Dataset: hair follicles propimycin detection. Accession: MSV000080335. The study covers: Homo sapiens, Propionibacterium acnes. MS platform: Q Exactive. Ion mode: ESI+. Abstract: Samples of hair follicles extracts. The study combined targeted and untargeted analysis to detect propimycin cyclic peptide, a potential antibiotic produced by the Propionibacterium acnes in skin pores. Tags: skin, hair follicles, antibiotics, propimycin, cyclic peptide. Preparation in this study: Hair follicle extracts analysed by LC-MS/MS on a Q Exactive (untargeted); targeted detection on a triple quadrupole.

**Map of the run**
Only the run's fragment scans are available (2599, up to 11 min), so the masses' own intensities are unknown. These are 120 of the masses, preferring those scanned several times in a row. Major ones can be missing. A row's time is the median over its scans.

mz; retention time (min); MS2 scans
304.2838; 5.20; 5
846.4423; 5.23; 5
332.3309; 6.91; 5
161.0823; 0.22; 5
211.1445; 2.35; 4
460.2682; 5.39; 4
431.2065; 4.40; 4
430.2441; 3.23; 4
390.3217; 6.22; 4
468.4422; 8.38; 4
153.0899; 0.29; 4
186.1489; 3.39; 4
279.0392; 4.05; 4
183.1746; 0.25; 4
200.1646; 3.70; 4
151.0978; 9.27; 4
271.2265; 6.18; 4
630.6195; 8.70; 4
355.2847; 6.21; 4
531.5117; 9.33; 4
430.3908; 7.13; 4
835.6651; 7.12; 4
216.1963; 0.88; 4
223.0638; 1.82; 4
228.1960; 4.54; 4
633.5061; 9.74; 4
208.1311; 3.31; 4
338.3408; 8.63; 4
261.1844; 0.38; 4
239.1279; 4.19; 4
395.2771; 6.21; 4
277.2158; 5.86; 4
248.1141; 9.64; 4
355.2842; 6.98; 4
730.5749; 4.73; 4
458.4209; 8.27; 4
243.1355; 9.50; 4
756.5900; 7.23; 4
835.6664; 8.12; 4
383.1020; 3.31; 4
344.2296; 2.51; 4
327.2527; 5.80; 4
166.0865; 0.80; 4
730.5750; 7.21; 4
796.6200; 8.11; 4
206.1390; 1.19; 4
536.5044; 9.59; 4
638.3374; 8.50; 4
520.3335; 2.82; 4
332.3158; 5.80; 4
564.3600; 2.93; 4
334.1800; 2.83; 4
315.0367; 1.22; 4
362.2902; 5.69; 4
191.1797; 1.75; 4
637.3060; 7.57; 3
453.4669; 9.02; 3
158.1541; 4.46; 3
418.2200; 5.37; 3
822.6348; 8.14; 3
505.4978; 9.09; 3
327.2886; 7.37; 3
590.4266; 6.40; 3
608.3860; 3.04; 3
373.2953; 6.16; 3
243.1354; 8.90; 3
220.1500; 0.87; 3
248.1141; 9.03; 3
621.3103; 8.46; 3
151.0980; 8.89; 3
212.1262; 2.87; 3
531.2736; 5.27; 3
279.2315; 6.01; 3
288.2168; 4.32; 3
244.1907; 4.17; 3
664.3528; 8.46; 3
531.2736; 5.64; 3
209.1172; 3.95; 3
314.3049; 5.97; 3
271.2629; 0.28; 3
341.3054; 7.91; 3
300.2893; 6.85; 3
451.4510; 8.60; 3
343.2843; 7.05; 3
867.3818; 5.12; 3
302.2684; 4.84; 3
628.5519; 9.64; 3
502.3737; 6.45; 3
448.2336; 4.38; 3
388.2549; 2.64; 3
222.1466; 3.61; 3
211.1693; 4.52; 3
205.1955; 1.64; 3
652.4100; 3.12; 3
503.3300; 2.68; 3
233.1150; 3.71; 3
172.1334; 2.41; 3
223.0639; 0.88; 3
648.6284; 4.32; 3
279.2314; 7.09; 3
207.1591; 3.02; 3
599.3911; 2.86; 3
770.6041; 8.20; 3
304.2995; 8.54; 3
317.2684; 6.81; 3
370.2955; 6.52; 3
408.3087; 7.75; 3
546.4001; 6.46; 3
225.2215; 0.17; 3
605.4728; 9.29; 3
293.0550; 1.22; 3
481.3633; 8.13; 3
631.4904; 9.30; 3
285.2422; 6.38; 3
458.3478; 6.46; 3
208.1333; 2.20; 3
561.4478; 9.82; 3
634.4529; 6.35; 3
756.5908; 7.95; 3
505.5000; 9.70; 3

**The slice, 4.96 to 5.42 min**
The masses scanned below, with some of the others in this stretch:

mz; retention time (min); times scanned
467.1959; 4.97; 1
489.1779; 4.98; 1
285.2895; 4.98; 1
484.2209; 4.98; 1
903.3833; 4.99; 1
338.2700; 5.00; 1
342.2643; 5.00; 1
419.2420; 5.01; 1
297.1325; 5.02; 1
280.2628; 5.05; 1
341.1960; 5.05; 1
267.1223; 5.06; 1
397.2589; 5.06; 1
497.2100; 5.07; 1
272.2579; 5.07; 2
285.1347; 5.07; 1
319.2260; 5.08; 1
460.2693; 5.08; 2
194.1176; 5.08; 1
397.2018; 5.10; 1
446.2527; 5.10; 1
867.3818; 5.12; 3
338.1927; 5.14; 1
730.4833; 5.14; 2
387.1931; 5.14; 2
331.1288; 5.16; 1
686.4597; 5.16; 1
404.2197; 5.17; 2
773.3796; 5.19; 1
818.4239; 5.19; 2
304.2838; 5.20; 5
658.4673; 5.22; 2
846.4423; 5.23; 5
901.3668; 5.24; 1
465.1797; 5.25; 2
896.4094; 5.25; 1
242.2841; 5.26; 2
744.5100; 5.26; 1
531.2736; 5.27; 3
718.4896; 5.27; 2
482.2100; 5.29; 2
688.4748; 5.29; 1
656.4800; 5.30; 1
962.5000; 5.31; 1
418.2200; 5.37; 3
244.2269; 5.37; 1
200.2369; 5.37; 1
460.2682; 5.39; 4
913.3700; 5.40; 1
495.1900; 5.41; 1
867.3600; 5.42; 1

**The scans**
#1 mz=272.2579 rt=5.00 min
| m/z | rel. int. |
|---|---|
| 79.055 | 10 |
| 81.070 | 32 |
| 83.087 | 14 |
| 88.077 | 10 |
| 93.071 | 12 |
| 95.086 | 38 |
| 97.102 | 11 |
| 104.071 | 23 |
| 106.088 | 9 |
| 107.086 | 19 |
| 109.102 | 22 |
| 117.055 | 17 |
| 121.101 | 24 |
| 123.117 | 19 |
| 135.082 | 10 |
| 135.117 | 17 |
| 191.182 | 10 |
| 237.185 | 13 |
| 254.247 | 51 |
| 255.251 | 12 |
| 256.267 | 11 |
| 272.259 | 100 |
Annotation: Ion formula C16H34NO2+; adduct and structure open. Confidence 0.98.
Peak formulas, by exact mass: 272.259 precursor; 254.247 C16H32NO+; 107.086 C8H11+; 104.071 C4H10NO2+; 95.086 C7H11+; 88.077 C4H10NO+; 81.070 C6H9+

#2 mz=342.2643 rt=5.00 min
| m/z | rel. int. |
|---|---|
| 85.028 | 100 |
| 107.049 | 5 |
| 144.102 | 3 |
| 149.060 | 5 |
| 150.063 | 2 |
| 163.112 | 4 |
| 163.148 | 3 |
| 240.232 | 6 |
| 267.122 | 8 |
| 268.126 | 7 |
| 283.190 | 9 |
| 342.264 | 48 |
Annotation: Lipid: CAR 12:1 (C19H35NO4, [M+H]+). Double-bond position and branching are not determined.
Peak formulas, by exact mass: 342.264 precursor; 283.190 C16H27O4+; 240.232 C15H30NO+; 149.060 C9H9O2+; 107.049 C7H7O+; 85.028 C4H5O2+

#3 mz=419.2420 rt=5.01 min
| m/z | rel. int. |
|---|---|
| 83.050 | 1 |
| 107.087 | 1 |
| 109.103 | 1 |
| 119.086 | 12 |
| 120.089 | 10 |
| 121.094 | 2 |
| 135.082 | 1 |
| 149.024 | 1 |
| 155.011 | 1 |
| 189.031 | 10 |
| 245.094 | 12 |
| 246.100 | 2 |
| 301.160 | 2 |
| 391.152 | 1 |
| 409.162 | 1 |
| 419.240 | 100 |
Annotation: Best ion formula, uncertain: C22H36NaO6+. Another ion of the same compound would help confirm this.

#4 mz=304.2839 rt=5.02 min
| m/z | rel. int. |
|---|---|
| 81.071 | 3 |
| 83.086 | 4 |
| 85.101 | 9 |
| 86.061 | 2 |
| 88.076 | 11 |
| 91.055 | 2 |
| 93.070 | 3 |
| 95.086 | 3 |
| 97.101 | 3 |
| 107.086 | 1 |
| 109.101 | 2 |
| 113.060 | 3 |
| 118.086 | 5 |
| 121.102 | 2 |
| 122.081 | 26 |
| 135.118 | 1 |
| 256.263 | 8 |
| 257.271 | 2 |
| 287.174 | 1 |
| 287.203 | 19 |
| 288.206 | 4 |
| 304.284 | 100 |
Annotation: Tentatively N,N-bis(2-hydroxyethyl)tridecan-1-amine oxide, CCCCCCCCCCCCC[N+]([O-])(CCO)CCO or a related isomer (C17H37NO3, [M+H]+). Confidence 0.59. Likely class: Organonitrogen compounds. This scan alone may not settle the call.
Peak formulas, by exact mass: 304.284 precursor; 256.263 C16H34NO+; 122.081 C4H12NO3+; 118.086 C5H12NO2+; 113.060 C6H9O2+; 109.101 C8H13+; 107.086 C8H11+; 97.101 C7H13+; 95.086 C7H11+; 93.070 C7H9+; 91.055 C7H7+; 88.076 C4H10NO+; 86.061 C4H8NO+; 85.101 C6H13+; 83.086 C6H11+; 81.071 C6H9+

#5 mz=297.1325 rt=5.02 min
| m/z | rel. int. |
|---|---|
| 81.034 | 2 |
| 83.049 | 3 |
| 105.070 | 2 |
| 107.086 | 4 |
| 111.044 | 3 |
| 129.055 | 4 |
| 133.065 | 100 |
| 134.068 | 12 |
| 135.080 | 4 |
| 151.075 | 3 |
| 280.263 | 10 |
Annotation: Ion C15H21O6+, likely [M+H]+ of C15H20O6; structure open. Confidence 0.91.
Peak formulas, by exact mass: 133.065 C9H9O+; 107.086 C8H11+

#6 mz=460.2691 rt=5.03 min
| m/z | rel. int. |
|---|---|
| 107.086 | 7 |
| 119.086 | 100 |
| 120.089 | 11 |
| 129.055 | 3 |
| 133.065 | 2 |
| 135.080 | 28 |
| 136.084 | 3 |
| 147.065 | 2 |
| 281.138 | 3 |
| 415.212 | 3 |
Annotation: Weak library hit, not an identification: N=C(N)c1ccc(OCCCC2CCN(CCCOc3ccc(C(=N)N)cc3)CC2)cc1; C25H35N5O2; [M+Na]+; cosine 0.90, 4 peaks. No formula scored well. Low-mass fragments fit 119.086 C9H11+, 107.086 C8H11+.

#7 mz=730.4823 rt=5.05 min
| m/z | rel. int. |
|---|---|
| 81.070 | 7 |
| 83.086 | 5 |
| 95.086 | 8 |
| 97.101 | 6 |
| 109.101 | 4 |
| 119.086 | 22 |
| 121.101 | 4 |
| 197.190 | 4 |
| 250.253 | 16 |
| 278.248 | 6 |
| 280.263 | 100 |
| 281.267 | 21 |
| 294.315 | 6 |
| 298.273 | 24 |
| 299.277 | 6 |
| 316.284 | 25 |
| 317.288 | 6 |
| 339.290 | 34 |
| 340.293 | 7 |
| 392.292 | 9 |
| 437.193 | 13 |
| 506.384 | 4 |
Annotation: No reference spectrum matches. No formula scored well. Low-mass fragments fit 119.086 C9H11+, 97.101 C7H13+, 95.086 C7H11+, 83.086 C6H11+, 81.070 C6H9+.

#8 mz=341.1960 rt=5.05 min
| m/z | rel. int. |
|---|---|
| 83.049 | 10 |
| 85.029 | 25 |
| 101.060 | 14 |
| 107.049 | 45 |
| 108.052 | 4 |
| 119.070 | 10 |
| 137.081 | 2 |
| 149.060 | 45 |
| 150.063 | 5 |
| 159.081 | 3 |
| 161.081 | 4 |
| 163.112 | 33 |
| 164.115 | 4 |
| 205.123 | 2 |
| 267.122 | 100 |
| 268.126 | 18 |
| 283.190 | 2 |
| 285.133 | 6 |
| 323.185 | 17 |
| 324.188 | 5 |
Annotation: Ion formula C18H29O6+; adduct and structure open. Confidence 1.00. Likely class: Benzene and substituted derivatives.
Peak formulas, by exact mass: 323.185 C18H27O5+; 285.133 C14H21O6+; 267.122 C14H19O5+; 163.112 C11H15O+; 161.081 C7H13O4+; 149.060 C9H9O2+; 119.070 C5H11O3+; 107.049 C7H7O+; 101.060 C5H9O2+; 85.029 C4H5O2+; 83.049 C5H7O+

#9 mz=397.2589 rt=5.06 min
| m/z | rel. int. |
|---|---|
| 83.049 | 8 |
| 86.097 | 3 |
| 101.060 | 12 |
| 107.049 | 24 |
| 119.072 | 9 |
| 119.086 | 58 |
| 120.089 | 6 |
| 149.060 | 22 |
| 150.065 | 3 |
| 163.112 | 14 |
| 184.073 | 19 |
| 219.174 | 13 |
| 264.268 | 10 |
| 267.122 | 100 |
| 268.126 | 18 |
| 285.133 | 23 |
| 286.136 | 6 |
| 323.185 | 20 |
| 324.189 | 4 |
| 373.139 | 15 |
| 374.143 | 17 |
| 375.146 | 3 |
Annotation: [M+H]+ of C22H36O6; best candidate, uncertain: CC(C)(C)c1cc(CCC(=O)OCC(CO)(CO)CO)cc(C(C)(C)C)c1O. Confidence 0.67.
Possible structures for C22H36O6 [M+H]+ (probability): CC(C)(C)c1cc(CCC(=O)OCC(CO)(CO)CO)cc(C(C)(C)C)c1O 67%; CC(C)(C)c1cc(CCC(=O)C(O)C(CO)(CO)CO)cc(C(C)(C)C)c1O 3%; other 30%
Peak formulas, by exact mass: 323.185 C18H27O5+; 285.133 C14H21O6+; 267.122 C14H19O5+; 219.174 C15H23O+; 163.112 C11H15O+; 149.060 C9H9O2+; 119.086 C9H11+; 107.049 C7H7O+; 101.060 C5H9O2+; 83.049 C5H7O+

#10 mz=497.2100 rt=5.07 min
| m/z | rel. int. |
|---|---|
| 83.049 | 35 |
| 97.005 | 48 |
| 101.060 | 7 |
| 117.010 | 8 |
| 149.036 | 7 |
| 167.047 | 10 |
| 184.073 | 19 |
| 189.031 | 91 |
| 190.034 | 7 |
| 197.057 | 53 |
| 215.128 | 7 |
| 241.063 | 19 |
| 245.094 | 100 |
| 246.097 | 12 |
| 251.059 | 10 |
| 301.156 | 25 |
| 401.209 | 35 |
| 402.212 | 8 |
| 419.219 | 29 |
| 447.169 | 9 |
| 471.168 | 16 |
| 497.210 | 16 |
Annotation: Likely calcium adduct ion: CaC18H39N3O8S+. Confidence 0.51.

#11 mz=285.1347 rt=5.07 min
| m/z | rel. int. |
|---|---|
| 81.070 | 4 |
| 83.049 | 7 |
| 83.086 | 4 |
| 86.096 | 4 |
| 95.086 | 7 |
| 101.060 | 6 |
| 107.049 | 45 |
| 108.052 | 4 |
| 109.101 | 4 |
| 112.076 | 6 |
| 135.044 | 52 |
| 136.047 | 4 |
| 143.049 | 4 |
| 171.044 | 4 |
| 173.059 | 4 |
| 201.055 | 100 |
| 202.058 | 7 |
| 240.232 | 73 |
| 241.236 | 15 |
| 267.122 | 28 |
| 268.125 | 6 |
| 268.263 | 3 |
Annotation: Best ion formula, uncertain: C14H21O6+. This scan alone may not settle the call. Confidence 0.50.
Peak formulas, by exact mass: 267.122 C14H19O5+; 201.055 C12H9O3+; 171.044 C11H7O2+; 135.044 C8H7O2+; 107.049 C7H7O+; 101.060 C5H9O2+; 95.086 C7H11+; 83.049 C5H7O+; 81.070 C6H9+

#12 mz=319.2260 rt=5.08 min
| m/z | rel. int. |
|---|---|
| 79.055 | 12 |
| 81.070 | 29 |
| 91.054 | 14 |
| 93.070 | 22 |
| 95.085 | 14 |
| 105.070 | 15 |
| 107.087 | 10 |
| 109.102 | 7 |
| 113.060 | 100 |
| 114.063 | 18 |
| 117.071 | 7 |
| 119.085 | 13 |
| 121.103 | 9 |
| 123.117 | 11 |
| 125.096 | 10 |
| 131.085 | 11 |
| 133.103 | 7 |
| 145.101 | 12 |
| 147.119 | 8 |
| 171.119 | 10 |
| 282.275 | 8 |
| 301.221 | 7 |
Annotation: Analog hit: 2-Androstenone | CC12CCC3C(CCC4CC=CCC43C)C1CCC2=O | [M+H]+ | delta +46.0055 | +CH2O2. Likely C20H30O3, observed as [M+H]+. The scaffold is a hypothesis.
Peak formulas, by exact mass: 145.101 C11H13+; 131.085 C10H11+; 119.085 C9H11+; 113.060 C6H9O2+; 105.070 C8H9+; 95.085 C7H11+; 93.070 C7H9+; 91.054 C7H7+; 81.070 C6H9+; 79.055 C6H7+

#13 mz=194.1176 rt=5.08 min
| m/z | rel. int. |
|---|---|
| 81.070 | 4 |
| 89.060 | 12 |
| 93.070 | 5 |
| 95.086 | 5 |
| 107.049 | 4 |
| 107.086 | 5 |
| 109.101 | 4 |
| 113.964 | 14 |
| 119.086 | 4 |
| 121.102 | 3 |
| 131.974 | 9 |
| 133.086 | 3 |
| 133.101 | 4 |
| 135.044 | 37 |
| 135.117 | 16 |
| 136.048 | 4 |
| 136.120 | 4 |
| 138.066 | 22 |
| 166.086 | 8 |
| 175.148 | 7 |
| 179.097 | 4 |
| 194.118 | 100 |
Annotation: Ion C11H16NO2+, likely [M+H]+ of C11H15NO2; structure open. Confidence 0.79.
Peak formulas, by exact mass: 194.118 precursor; 166.086 C9H12NO2+; 135.044 C8H7O2+; 133.101 C10H13+; 119.086 C9H11+; 109.101 C8H13+; 107.086 C8H11+; 107.049 C7H7O+; 95.086 C7H11+; 93.070 C7H9+; 81.070 C6H9+

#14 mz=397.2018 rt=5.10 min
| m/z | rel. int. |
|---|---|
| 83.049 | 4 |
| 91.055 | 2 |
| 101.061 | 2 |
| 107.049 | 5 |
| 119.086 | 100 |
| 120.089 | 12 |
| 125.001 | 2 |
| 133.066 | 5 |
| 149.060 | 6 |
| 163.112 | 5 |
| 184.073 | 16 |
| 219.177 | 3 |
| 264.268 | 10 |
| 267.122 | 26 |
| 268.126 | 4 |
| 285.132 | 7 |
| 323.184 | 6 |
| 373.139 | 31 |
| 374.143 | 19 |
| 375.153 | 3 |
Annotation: Ion formula C24H29O5+; adduct and structure open. This scan alone may not settle the call. Confidence 0.94.
Possible structures for C24H30O6 [M+H-H2O]+ (probability): Dimethyldibenzylidene sorbitol, Cc1ccc(C2OC3COC(c4ccc(C)c(C)c4)OC3C(C(O)CO)O2)cc1C 17%; Cc1ccc(C)c(C2OC3COC(c4cc(C)ccc4C)OC3C(C(O)CO)O2)c1 6%; other 77%
Peak formulas, by exact mass: 267.122 C14H19O5+; 163.112 C11H15O+; 149.060 C9H9O2+; 119.086 C9H11+; 107.049 C7H7O+

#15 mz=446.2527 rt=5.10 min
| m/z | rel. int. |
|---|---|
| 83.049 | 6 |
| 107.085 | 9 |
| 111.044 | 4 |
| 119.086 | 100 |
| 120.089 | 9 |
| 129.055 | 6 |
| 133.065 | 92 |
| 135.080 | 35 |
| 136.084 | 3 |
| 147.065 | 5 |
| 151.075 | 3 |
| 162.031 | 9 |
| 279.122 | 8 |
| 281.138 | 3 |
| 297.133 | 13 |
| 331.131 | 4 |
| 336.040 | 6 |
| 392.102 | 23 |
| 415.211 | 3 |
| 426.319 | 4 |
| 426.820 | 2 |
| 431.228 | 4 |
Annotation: Ion C25H36NO6+, likely [M+NH4]+ of C25H32O6; structure open. Confidence 0.91.
Possible structures for C25H32O6 [M+NH4]+ (probability): Cc1ccc(C2OC3COC(c4ccc(C(C)C)cc4)OC3C(C(O)CO)O2)cc1C 18%; Cc1ccc(C2OCC3OC(c4ccc(C(C)C)cc4)OC(C(O)CO)C3O2)cc1C 10%; Cc1ccc(C2OC(C(O)CO)C3OC(c4ccc(C)c(C)c4)OC(C)C3O2)cc1C 5%; other 67%
Peak formulas, by exact mass: 297.133 C15H21O6+; 279.122 C15H19O5+; 147.065 C6H11O4+; 135.080 C9H11O+; 133.065 C9H9O+; 129.055 C6H9O3+; 119.086 C9H11+; 111.044 C6H7O2+; 107.085 C8H11+; 83.049 C5H7O+

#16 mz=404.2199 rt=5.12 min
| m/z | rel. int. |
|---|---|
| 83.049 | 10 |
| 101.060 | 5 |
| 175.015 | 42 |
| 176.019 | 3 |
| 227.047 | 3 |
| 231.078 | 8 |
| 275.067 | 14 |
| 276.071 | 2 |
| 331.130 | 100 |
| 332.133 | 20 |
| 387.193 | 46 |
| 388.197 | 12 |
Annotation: Likely metal adduct ion. Confidence 0.57.

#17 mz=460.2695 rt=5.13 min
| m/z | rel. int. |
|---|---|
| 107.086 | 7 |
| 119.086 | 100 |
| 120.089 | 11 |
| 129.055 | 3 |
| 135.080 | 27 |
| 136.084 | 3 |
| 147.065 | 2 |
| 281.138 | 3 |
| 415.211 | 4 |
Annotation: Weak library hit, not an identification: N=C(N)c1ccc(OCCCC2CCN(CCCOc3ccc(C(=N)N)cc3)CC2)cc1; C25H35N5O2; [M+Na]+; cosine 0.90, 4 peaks. No formula scored well. Low-mass fragments fit 119.086 C9H11+, 107.086 C8H11+.

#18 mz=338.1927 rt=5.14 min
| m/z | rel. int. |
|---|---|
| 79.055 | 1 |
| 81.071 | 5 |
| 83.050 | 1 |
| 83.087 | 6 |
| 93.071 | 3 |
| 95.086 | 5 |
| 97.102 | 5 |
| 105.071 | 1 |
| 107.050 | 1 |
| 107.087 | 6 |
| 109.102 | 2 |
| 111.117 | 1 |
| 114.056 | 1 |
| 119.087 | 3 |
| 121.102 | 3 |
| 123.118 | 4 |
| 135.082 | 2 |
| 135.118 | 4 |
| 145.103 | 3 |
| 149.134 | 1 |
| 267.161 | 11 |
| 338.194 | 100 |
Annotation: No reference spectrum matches. No formula scored well. Low-mass fragments fit 114.056 C5H8NO2+, 111.117 C8H15+, 109.102 C8H13+, 105.071 C8H9+, 97.102 C7H13+, 95.086 C7H11+, 93.071 C7H9+, 83.087 C6H11+, 83.050 C5H7O+, 81.071 C6H9+, 79.055 C6H7+.

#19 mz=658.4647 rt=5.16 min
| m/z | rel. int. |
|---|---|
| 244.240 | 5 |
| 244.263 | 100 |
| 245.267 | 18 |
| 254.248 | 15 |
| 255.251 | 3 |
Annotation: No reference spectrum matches. Ranked ion formulas (unconfirmed): C32H69NO10P+ 0.20.

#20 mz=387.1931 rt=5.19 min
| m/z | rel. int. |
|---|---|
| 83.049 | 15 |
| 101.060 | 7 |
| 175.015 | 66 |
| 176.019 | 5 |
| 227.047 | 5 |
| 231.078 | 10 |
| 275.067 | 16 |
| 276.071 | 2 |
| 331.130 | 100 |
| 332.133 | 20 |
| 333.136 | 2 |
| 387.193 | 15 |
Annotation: Best ion formula, uncertain: C19H32O6P+. Confidence 0.66.
Possible structures for C19H31O6P [M+H]+ (probability): CC(C)(C)c1ccc(OP2(=O)OCC(CO)(CO)CO2)c(C(C)(C)C)c1 (in silico) 18%; other 82%
Peak formulas, by exact mass: 387.193 precursor; 331.130 C15H24O6P+; 275.067 C11H16O6P+; 231.078 C10H16O4P+; 227.047 C10H12O4P+; 175.015 C6H8O4P+; 101.060 C5H9O2+; 83.049 C5H7O+

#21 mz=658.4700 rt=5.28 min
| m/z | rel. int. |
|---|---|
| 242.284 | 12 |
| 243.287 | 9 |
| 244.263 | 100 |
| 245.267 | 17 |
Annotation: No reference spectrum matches. Ranked ion formulas (unconfirmed): C39H64NO7+ 0.13.

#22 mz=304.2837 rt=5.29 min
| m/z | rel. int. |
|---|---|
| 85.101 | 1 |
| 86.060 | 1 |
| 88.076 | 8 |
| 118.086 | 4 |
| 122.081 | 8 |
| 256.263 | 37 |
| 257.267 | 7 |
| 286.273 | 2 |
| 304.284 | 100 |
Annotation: Tentatively N,N-bis(2-hydroxyethyl)tridecan-1-amine oxide, CCCCCCCCCCCCC[N+]([O-])(CCO)CCO or a related isomer (C17H37NO3, [M+H]+). Confidence 0.68. Likely class: Organonitrogen compounds.
Peak formulas, by exact mass: 304.284 precursor; 286.273 C17H36NO2+; 256.263 C16H34NO+; 122.081 C4H12NO3+; 118.086 C5H12NO2+; 88.076 C4H10NO+

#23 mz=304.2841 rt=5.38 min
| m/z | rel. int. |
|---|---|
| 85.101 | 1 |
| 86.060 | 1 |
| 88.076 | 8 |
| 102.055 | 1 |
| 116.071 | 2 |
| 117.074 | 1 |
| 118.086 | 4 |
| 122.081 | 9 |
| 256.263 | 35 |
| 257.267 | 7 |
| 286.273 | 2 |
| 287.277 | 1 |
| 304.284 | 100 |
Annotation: Tentatively N,N-bis(2-hydroxyethyl)tridecan-1-amine oxide, CCCCCCCCCCCCC[N+]([O-])(CCO)CCO or a related isomer (C17H37NO3, [M+H]+). Confidence 0.67. Likely class: Organonitrogen compounds.
Peak formulas, by exact mass: 304.284 precursor; 286.273 C17H36NO2+; 256.263 C16H34NO+; 122.081 C4H12NO3+; 118.086 C5H12NO2+; 116.071 C5H10NO2+; 88.076 C4H10NO+

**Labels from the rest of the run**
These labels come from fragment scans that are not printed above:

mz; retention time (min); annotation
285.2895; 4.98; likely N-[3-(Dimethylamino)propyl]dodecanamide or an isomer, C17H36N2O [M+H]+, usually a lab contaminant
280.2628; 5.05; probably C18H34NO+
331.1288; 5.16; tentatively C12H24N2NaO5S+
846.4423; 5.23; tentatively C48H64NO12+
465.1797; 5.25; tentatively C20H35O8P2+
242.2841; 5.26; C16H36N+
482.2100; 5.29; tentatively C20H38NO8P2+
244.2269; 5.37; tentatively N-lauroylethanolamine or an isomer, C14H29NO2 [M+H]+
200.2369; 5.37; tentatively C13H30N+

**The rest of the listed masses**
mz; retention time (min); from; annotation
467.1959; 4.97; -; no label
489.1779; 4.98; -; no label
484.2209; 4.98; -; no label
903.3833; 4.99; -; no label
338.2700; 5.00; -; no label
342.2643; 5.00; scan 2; CAR 12:1, C19H35NO4 [M+H]+
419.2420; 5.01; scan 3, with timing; probably [M+Na]+ of the molecule that gives 397.2589 (C22H36O6), usually a lab contaminant
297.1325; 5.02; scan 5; probably C15H20O6 [M+H]+
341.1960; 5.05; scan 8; C18H29O6+
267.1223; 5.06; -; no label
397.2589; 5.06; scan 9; tentatively CC(C)(C)c1cc(CCC(=O)OCC(CO)(CO)CO)cc(C(C)(C)C)c1O, C22H36O6 [M+H]+, usually a lab contaminant
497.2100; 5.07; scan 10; probably a calcium adduct ion
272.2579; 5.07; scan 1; C16H34NO2+
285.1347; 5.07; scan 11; tentatively C14H21O6+
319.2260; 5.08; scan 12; probably C20H30O3 [M+H]+
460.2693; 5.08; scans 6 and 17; no label
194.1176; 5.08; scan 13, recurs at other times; probably C11H15NO2 [M+H]+ (perhaps background, or a peak's tail)
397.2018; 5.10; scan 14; probably C24H29O5+
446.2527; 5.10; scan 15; probably C25H32O6 [M+NH4]+
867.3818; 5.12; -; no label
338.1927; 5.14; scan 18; no label
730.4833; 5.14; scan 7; no label
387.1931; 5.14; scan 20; tentatively C19H32O6P+
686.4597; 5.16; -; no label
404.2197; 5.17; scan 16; probably a metal adduct ion
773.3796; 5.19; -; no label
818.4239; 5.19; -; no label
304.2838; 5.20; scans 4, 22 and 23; tentatively N,N-bis(2-hydroxyethyl)tridecan-1-amine oxide or an isomer, C17H37NO3 [M+H]+, usually a lab contaminant
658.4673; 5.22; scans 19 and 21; no label
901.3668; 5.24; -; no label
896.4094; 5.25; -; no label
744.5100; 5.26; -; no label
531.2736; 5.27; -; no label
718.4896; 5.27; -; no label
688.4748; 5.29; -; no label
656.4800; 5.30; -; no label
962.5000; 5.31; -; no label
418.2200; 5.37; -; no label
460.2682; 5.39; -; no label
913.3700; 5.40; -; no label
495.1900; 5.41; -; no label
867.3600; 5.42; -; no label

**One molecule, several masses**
- At 5.06 min, 2 masses probably come from one molecule, tentatively CC(C)(C)c1cc(CCC(=O)OCC(CO)(CO)CO)cc(C(C)(C)C)c1O (C22H36O6), usually a lab contaminant: 397.2589 [M+H]+ and 419.2420 [M+Na]+.